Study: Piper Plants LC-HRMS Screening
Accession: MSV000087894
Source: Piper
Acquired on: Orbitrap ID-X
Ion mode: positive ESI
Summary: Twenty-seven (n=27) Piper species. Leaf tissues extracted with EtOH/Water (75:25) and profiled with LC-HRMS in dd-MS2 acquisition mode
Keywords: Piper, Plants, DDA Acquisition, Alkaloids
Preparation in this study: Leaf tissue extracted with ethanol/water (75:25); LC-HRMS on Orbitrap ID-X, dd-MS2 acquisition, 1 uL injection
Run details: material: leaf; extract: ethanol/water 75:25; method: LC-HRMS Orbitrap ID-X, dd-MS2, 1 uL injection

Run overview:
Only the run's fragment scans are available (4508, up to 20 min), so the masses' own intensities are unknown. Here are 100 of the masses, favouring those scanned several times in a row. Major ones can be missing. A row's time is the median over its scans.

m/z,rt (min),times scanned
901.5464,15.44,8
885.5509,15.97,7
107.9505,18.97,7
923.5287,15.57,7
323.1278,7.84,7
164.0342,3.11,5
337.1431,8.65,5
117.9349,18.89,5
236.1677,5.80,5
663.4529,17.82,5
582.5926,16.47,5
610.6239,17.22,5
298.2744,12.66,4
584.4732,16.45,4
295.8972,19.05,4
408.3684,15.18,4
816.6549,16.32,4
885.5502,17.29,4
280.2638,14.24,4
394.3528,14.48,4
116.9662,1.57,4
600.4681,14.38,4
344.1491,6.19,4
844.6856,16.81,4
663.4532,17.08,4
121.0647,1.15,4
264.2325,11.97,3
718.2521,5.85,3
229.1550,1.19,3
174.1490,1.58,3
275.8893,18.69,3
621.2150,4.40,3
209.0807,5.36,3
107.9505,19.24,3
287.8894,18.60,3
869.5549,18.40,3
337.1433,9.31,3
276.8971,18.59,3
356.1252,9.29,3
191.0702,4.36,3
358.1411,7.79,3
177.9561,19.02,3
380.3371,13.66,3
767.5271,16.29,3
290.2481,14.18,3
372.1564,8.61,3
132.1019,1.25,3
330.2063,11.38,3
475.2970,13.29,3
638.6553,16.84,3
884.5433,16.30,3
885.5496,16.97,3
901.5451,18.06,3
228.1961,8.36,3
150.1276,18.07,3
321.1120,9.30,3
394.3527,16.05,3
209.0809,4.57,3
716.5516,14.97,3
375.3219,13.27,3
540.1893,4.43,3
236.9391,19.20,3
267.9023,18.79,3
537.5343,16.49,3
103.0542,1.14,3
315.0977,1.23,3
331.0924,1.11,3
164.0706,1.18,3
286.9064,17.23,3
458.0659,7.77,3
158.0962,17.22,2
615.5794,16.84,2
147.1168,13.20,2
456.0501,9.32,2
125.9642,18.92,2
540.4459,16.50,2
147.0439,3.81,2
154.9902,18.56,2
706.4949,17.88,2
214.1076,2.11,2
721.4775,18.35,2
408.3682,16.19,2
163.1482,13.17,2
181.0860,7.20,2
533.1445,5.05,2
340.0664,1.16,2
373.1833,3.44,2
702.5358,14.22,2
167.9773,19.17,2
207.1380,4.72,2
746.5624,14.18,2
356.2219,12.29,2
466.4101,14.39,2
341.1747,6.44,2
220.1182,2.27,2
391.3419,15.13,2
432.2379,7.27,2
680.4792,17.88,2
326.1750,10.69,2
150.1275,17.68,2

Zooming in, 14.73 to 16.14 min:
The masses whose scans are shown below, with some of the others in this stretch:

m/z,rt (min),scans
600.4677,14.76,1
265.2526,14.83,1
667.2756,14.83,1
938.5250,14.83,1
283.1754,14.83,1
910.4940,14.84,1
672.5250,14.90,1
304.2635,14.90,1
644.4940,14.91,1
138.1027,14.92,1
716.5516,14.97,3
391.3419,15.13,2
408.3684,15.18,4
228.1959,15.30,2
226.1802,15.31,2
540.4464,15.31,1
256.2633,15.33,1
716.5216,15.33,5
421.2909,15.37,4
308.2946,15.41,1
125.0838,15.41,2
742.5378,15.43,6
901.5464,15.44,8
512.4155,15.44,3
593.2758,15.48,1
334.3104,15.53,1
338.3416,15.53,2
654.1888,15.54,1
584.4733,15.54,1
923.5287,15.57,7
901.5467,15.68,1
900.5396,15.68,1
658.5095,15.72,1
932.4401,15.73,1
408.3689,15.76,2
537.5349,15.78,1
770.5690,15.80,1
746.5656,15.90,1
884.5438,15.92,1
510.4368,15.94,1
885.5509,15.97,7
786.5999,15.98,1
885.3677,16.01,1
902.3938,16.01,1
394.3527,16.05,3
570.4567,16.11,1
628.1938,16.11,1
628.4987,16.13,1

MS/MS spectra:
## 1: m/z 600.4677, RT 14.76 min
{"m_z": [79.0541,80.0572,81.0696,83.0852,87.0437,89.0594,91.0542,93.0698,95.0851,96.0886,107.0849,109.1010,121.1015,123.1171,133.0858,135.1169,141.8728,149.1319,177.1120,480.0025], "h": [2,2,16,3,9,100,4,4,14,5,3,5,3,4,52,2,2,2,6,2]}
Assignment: [M+NH4]+ of C30H62O10: Polidocanol, CCCCCCCCCCCCOCCOCCOCCOCCOCCOCCOCCOCCOCCO, or an isomer much like it. Estimated probability 0.94.
Peak assignments:
81.0696: C6H9+
87.0437: C4H7O2+
89.0594: C4H9O2+
93.0698: C7H9+
95.0851: C7H11+
109.1010: C8H13+
133.0858: C6H13O3+
177.1120: C8H17O4+
Chance of each structure for C30H62O10 [M+NH4]+:
Polidocanol, CCCCCCCCCCCCOCCOCCOCCOCCOCCOCCOCCOCCOCCO 42%
not listed 58%

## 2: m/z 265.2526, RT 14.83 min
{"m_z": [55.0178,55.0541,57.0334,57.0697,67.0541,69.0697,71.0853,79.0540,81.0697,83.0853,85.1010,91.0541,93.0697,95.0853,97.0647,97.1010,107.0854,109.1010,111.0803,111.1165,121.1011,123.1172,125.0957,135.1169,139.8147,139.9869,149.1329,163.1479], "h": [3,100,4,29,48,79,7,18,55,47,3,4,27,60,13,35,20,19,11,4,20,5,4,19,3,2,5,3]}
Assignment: FA 18:1, C18H34O2, [M+H-H2O]+ (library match). The chain is known only by its carbons and double bonds.
Peak assignments:
55.0541: C4H7+
57.0334: C3H5O+
57.0697: C4H9+
67.0541: C5H7+
69.0697: C5H9+
71.0853: C5H11+
79.0540: C6H7+
81.0697: C6H9+
83.0853: C6H11+
85.1010: C6H13+
91.0541: C7H7+
93.0697: C7H9+
95.0853: C7H11+
97.0647: C6H9O+
97.1010: C7H13+
107.0854: C8H11+
109.1010: C8H13+
111.0803: C7H11O+
111.1165: C8H15+
121.1011: C9H13+
123.1172: C9H15+
125.0957: C8H13O+
135.1169: C10H15+
149.1329: C11H17+
163.1479: C12H19+

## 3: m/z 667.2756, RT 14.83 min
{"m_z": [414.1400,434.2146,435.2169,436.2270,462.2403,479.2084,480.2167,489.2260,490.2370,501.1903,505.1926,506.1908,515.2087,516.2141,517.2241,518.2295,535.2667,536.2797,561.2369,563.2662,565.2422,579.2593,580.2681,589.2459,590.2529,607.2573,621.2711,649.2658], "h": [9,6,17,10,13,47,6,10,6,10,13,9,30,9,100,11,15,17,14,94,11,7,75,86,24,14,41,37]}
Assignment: Ion C37H39N4O8+, likely [M+H]+ of C37H38N4O8; structure open. Estimated probability 0.92.
Peak assignments:
436.2270: C30H30NO2+
480.2167: C31H30NO4+
490.2370: C33H32NO3+
506.1908: C27H28N3O7+
536.2797: C35H38NO4+
561.2369: C35H33N2O5+
565.2422: C33H33N4O5+
579.2593: C34H35N4O5+ (C3H4O3 lost)
580.2681: C36H38NO6+ (CHN3O2 lost)
621.2711: C36H37N4O6+ (CH2O2 lost)
649.2658: C37H37N4O7+ (H2O lost)
Chance of each structure for C37H38N4O8 [M+H]+:
C=CC1=C(C)C2=NC1=CC1=NC(=C(CC)C1=CO)C=C1N=C3C(=C1C)C(=O)OC(O)(C(=O)OC)C3=C1NC(=C2)C(C)C1CCC(=O)OCC 17%
not listed 83%

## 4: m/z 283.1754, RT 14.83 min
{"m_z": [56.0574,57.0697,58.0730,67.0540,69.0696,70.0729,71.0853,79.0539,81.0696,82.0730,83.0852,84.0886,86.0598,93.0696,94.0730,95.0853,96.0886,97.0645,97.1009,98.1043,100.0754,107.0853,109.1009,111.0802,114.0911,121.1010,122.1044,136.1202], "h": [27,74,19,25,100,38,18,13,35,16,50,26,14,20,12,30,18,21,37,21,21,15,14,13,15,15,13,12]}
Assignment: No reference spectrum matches. No confident formula. By mass alone: 114.0911 C6H12NO+, 100.0754 C5H10NO+, 86.0598 C4H8NO+, 83.0852 C6H11+, 81.0696 C6H9+, 79.0539 C6H7+, 71.0853 C5H11+, 69.0696 C5H9+, 67.0540 C5H7+, 57.0697 C4H9+.

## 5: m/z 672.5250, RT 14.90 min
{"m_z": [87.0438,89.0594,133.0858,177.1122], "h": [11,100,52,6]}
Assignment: Ion C34H74NO11+, likely [M+NH4]+ of C34H70O11; structure open. Estimated probability 0.91. Likely class: Organooxygen compounds.
Peak assignments:
87.0438: C4H7O2+
89.0594: C4H9O2+
133.0858: C6H13O3+
177.1122: C8H17O4+
Chance of each structure for C34H70O11 [M+NH4]+:
CCCCCCCCCCCCCCOCCOCCOCCOCCOCCOCCOCCOCCOCCOCCO 28%
CCCCCCCCCCCCC(C)OCCOCCOCCOCCOCCOCCOCCOCCOCCOCCO (in silico) 5%
not listed 67%

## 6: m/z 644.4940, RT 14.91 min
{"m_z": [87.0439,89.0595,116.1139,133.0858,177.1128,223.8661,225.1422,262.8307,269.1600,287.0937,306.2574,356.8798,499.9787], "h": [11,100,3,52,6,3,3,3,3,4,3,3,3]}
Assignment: Ion C32H70NO11+, likely [M+NH4]+ of C32H66O11; structure open. Estimated probability 0.87.
Peak assignments:
87.0439: C4H7O2+
89.0595: C4H9O2+
133.0858: C6H13O3+
177.1128: C8H17O4+
Chance of each structure for C32H66O11 [M+NH4]+:
CCCCCCCCCCCCOCCOCCOCCOCCOCCOCCOCCOCCOCCOCCO 20%
CC(C)CC(C)CC(CC(C)C)OCCOCCOCCOCCOCCOCCOCCOCCOCCOCCO 6%
CCCCCCCCCCC(C)OCCOCCOCCOCCOCCOCCOCCOCCOCCOCCO (in silico) 4%
not listed 70%

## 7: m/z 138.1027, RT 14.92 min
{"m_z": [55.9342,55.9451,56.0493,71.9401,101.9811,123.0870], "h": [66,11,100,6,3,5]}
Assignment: Ion C7H12N3+, likely [M+H]+ of C7H11N3; structure open. Estimated probability 0.93.
Peak assignments:
56.0493: C3H6N+ (C4H6N2 lost)

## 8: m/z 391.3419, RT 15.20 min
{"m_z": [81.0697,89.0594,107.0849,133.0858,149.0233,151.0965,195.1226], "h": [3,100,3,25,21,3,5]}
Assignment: Ion C22H47O5+, likely [M+H]+ of C22H46O5; structure open. Estimated probability 0.98. Likely class: Organooxygen compounds.
Peak assignments:
195.1226: C8H19O5+
Chance of each structure for C22H46O5 [M+H]+:
2-[2-[2-(2-tetradecoxyethoxy)ethoxy]ethoxy]ethanol, CCCCCCCCCCCCCCOCCOCCOCCOCCO 48%
CCCCCCCCCCC(C)CCOCCOCCOCCOCCO (in silico) 3%
not listed 49%

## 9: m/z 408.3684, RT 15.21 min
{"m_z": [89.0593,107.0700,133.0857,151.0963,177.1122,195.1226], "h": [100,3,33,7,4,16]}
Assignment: Comes out with scan 8, and together they fit one molecule, C22H46O5, as [M+H]+ there and [M+NH4]+ here. [M+NH4]+ of C22H46O5; a weak lead is 2-[2-[2-(2-tetradecoxyethoxy)ethoxy]ethoxy]ethanol, CCCCCCCCCCCCCCOCCOCCOCCOCCO or something close to it. Estimated probability 0.65.
Peak assignments:
151.0963: C6H15O4+
195.1226: C8H19O5+

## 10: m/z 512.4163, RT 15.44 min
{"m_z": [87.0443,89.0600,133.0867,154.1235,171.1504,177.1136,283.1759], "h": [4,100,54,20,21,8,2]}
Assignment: Tentative composition C26H58NO8+. This spectrum alone may not be enough to confirm it. Estimated probability 0.73.
Peak assignments:
89.0600: C4H9O2+
133.0867: C6H13O3+
Chance of each structure for C26H54O8 [M+NH4]+:
Dodecylheptaglycol, CCCCCCCCCCCCOCCOCCOCCOCCOCCOCCOCCO 39%
not listed 61%

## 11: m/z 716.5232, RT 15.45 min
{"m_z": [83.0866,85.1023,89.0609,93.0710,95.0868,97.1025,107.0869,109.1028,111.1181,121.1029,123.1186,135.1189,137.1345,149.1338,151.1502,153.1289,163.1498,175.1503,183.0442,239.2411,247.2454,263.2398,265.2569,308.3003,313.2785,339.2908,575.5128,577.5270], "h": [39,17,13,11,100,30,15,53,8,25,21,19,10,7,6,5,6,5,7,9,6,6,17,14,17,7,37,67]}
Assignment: The ion is C39H75NO8P+.

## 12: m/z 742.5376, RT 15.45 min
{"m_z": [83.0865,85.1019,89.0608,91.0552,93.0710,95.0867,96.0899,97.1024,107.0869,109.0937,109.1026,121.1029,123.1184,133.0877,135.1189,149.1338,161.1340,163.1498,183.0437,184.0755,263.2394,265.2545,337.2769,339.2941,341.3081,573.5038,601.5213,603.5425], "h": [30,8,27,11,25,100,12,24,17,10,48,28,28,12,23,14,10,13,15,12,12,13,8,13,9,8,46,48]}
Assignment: The ion is C41H77NO8P+.

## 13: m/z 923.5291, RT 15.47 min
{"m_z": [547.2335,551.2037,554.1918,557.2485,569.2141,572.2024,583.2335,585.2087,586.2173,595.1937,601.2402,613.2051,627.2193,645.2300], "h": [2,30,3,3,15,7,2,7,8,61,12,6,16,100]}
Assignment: Ion C55H72N4NaO7+, likely [M+Na]+ of C55H72N4O7; structure open. This ion alone may not settle the call. Estimated probability 0.78.
Peak assignments:
569.2141: C33H30N4NaO4+
572.2024: C34H31NNaO6+
585.2087: C33H30N4NaO5+
595.1937: C34H28N4NaO5+
601.2402: C34H34N4NaO5+
613.2051: C34H30N4NaO6+
627.2193: C35H32N4NaO6+
645.2300: C35H34N4NaO7+

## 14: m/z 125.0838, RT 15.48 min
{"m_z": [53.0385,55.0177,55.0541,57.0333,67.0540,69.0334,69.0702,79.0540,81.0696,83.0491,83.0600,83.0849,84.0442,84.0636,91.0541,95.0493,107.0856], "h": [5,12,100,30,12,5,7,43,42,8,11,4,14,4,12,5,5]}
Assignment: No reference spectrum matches. No confident formula. By mass alone: 95.0493 C6H7O+, 84.0442 C4H6NO+, 83.0491 C5H7O+, 81.0696 C6H9+, 79.0540 C6H7+, 69.0702 C5H9+, 69.0334 C4H5O+, 67.0540 C5H7+, 57.0333 C3H5O+, 55.0541 C4H7+, 55.0177 C3H3O+, 53.0385 C4H5+.

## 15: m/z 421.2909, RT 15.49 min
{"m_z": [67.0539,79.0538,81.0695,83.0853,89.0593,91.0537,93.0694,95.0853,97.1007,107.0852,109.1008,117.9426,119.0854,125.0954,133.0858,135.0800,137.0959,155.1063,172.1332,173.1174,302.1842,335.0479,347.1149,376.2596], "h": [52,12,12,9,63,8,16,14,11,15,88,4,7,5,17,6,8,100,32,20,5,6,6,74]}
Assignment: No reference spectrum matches. No confident formula. By mass alone: 173.1174 C9H17O3+, 172.1332 C9H18NO2+, 155.1063 C9H15O2+, 137.0959 C9H13O+, 135.0800 C9H11O+, 133.0858 C6H13O3+, 119.0854 C9H11+, 109.1008 C8H13+, 107.0852 C8H11+, 97.1007 C7H13+, 95.0853 C7H11+, 93.0694 C7H9+, 91.0537 C7H7+, 89.0593 C4H9O2+, 83.0853 C6H11+, 81.0695 C6H9+, 79.0538 C6H7+, 67.0539 C5H7+. Possible markers: 133.0858 (polyethylene glycol unit), 89.0593 (polyethylene glycol unit).

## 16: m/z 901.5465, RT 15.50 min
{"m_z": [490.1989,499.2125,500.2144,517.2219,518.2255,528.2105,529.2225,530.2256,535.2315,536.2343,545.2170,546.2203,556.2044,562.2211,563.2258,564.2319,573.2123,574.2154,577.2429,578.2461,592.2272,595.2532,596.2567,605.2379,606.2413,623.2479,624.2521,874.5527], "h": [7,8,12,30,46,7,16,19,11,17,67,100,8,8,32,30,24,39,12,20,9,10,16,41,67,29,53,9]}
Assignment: Ion C55H73N4O7+, likely [M+H]+ of C55H72N4O7; structure open. This scan alone may not settle the call. Estimated probability 0.78.
Peak assignments:
528.2105: C30H30N3O6+
530.2256: C30H32N3O6+
535.2315: C32H31N4O4+
536.2343: C38H32O3+•
545.2170: C33H29N4O4+
546.2203: C30H32N3O7+
562.2211: C35H32NO6+
563.2258: C33H31N4O5+
573.2123: C34H29N4O5+
577.2429: C34H33N4O5+
595.2532: C34H35N4O6+
596.2567: C40H36O5+•
605.2379: C35H33N4O6+
623.2479: C35H35N4O7+
Chance of each structure for C55H72N4O7 [M+H]+:
C=Cc1c(C)c2cc3nc(c4c5[nH]c(cc6nc(cc1[nH]2)C(C=O)=C6CC)c(C)c5C(=O)C4(O)C(=O)OC)C(CCC(=O)OCC=C(C)CCCC(C)CCCC(C)CCCC(C)C)C3C 23%
not listed 77%

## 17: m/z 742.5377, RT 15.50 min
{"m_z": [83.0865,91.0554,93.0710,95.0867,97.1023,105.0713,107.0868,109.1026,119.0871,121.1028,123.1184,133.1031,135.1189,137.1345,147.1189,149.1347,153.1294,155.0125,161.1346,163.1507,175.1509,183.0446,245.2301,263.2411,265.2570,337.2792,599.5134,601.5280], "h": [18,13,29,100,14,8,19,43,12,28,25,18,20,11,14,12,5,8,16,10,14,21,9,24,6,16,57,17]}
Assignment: The ion is C41H77NO8P+.

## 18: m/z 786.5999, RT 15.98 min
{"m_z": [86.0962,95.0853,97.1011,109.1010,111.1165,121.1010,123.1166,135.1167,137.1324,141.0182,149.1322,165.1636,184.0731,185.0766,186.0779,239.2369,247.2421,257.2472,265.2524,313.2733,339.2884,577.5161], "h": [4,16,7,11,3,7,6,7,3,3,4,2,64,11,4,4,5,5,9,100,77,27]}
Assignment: Level 3: PC 36:2 | C44H84NO8P | [M+H]+. Only the total of carbons and double bonds is known.
Peak assignments:
86.0962: C5H12N+
95.0853: C7H11+
97.1011: C7H13+
109.1010: C8H13+
121.1010: C9H13+
123.1166: C9H15+
135.1167: C10H15+
184.0731: C5H15NO4P+
239.2369: C16H31O+
247.2421: C18H31+
257.2472: C16H33O2+
265.2524: C18H33O+
313.2733: C19H37O3+
339.2884: C21H39O3+
577.5161: C37H69O4+

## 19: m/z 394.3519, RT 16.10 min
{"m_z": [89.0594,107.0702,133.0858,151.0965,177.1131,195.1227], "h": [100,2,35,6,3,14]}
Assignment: Ion C21H48NO5+, likely [M+NH4]+ of C21H44O5; structure open. Estimated probability 0.97. Likely class: Organooxygen compounds.
Peak assignments:
151.0965: C6H15O4+
195.1227: C8H19O5+
Chance of each structure for C21H44O5 [M+NH4]+:
2-[2-[2-(2-tridecoxyethoxy)ethoxy]ethoxy]ethanol, CCCCCCCCCCCCCOCCOCCOCCOCCO 13%
2-[2-[2-(2-tridecan-7-yloxyethoxy)ethoxy]ethoxy]ethanol, CCCCCCC(CCCCCC)OCCOCCOCCOCCO 6%
CCCCCCCCCCCC(C)OCCOCCOCCOCCO (in silico) 4%
not listed 77%

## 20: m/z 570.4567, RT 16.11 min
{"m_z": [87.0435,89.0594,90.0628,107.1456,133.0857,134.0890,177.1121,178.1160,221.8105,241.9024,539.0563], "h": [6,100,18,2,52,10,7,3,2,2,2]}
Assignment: Ion C29H64NO9+, likely [M+NH4]+ of C29H60O9; structure open. Estimated probability 0.95.
Peak assignments:
87.0435: C4H7O2+
89.0594: C4H9O2+
133.0857: C6H13O3+
177.1121: C8H17O4+
Chance of each structure for C29H60O9 [M+NH4]+:
CCCCCCCCCCCC(C)OCCOCCOCCOCCOCCOCCOCCOCCO 26%
CCCCCCCCCCCCCOCCOCCOCCOCCOCCOCCOCCOCCO 14%
CCCCCCCCCCC(CC)OCCOCCOCCOCCOCCOCCOCCOCCO (in silico) 4%
CCCCCCC(CCCCCC)OCCOCCOCCOCCOCCOCCOCCOCCO (in silico) 3%
not listed 53%

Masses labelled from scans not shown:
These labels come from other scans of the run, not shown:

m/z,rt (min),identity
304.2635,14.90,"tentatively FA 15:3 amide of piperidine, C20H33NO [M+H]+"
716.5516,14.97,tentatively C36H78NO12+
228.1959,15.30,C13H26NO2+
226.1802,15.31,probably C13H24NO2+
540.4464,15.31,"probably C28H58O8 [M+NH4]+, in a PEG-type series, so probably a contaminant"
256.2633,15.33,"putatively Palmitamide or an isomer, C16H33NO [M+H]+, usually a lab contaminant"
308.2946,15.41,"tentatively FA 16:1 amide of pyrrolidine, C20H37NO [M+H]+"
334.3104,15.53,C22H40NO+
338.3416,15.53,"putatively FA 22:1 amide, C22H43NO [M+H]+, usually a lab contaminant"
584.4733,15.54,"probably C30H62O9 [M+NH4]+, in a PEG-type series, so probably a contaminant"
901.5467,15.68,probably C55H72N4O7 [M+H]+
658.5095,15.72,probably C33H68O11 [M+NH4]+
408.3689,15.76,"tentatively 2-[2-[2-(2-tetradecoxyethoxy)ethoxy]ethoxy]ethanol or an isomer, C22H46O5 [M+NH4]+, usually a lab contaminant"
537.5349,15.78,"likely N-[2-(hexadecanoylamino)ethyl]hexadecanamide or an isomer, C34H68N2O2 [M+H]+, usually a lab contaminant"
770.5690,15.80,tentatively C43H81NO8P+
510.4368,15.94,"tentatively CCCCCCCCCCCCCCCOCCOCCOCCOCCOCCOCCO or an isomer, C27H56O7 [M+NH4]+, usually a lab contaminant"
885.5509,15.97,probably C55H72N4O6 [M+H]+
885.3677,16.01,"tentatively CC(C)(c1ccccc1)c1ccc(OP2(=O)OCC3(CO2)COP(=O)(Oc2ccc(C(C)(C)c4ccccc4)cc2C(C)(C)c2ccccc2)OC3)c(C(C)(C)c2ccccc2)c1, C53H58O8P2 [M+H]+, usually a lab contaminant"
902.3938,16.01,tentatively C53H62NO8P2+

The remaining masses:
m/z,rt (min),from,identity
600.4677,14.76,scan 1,"Polidocanol or an isomer, C30H62O10 [M+NH4]+, usually a lab contaminant"
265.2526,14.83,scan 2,"putatively FA 18:1, C18H34O2 [M+H-H2O]+"
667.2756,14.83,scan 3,probably C37H38N4O8 [M+H]+
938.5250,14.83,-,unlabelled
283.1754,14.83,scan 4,unlabelled
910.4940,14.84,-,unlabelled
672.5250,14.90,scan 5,probably C34H70O11 [M+NH4]+
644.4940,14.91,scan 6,probably C32H66O11 [M+NH4]+
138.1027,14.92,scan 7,probably C7H11N3 [M+H]+
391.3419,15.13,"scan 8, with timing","probably [M+H]+ of the molecule that gives 408.3684 (C22H46O5), usually a lab contaminant"
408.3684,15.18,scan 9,"tentatively 2-[2-[2-(2-tetradecoxyethoxy)ethoxy]ethoxy]ethanol or an isomer, C22H46O5 [M+NH4]+, usually a lab contaminant"
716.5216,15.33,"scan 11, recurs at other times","probably C39H75NO8P+ (perhaps background, or a peak's tail)"
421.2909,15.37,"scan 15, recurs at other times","unlabelled (perhaps background, or a peak's tail)"
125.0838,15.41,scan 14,unlabelled
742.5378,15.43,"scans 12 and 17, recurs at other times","probably C41H77NO8P+ (perhaps background, or a peak's tail)"
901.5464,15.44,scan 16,probably C55H72N4O7 [M+H]+
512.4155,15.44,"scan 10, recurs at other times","tentatively C26H58NO8+ (perhaps background, or a peak's tail)"
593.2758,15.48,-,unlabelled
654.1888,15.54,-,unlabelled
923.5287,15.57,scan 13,probably C55H72N4O7 [M+Na]+
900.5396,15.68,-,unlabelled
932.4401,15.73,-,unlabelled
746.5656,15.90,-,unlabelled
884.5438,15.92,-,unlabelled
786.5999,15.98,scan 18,"PC 36:2, C44H84NO8P [M+H]+"
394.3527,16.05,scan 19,probably C21H44O5 [M+NH4]+
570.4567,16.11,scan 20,probably C29H60O9 [M+NH4]+
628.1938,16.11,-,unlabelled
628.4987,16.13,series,"probably a PEG-type polymer or detergent, in a series 44.026 Da apart in neutral mass"

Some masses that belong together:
- At 15.18 min, 2 masses probably come from one molecule, tentatively 2-[2-[2-(2-tetradecoxyethoxy)ethoxy]ethoxy]ethanol or an isomer (C22H46O5), usually a lab contaminant: 408.3684 [M+NH4]+ and 391.3419 [M+H]+.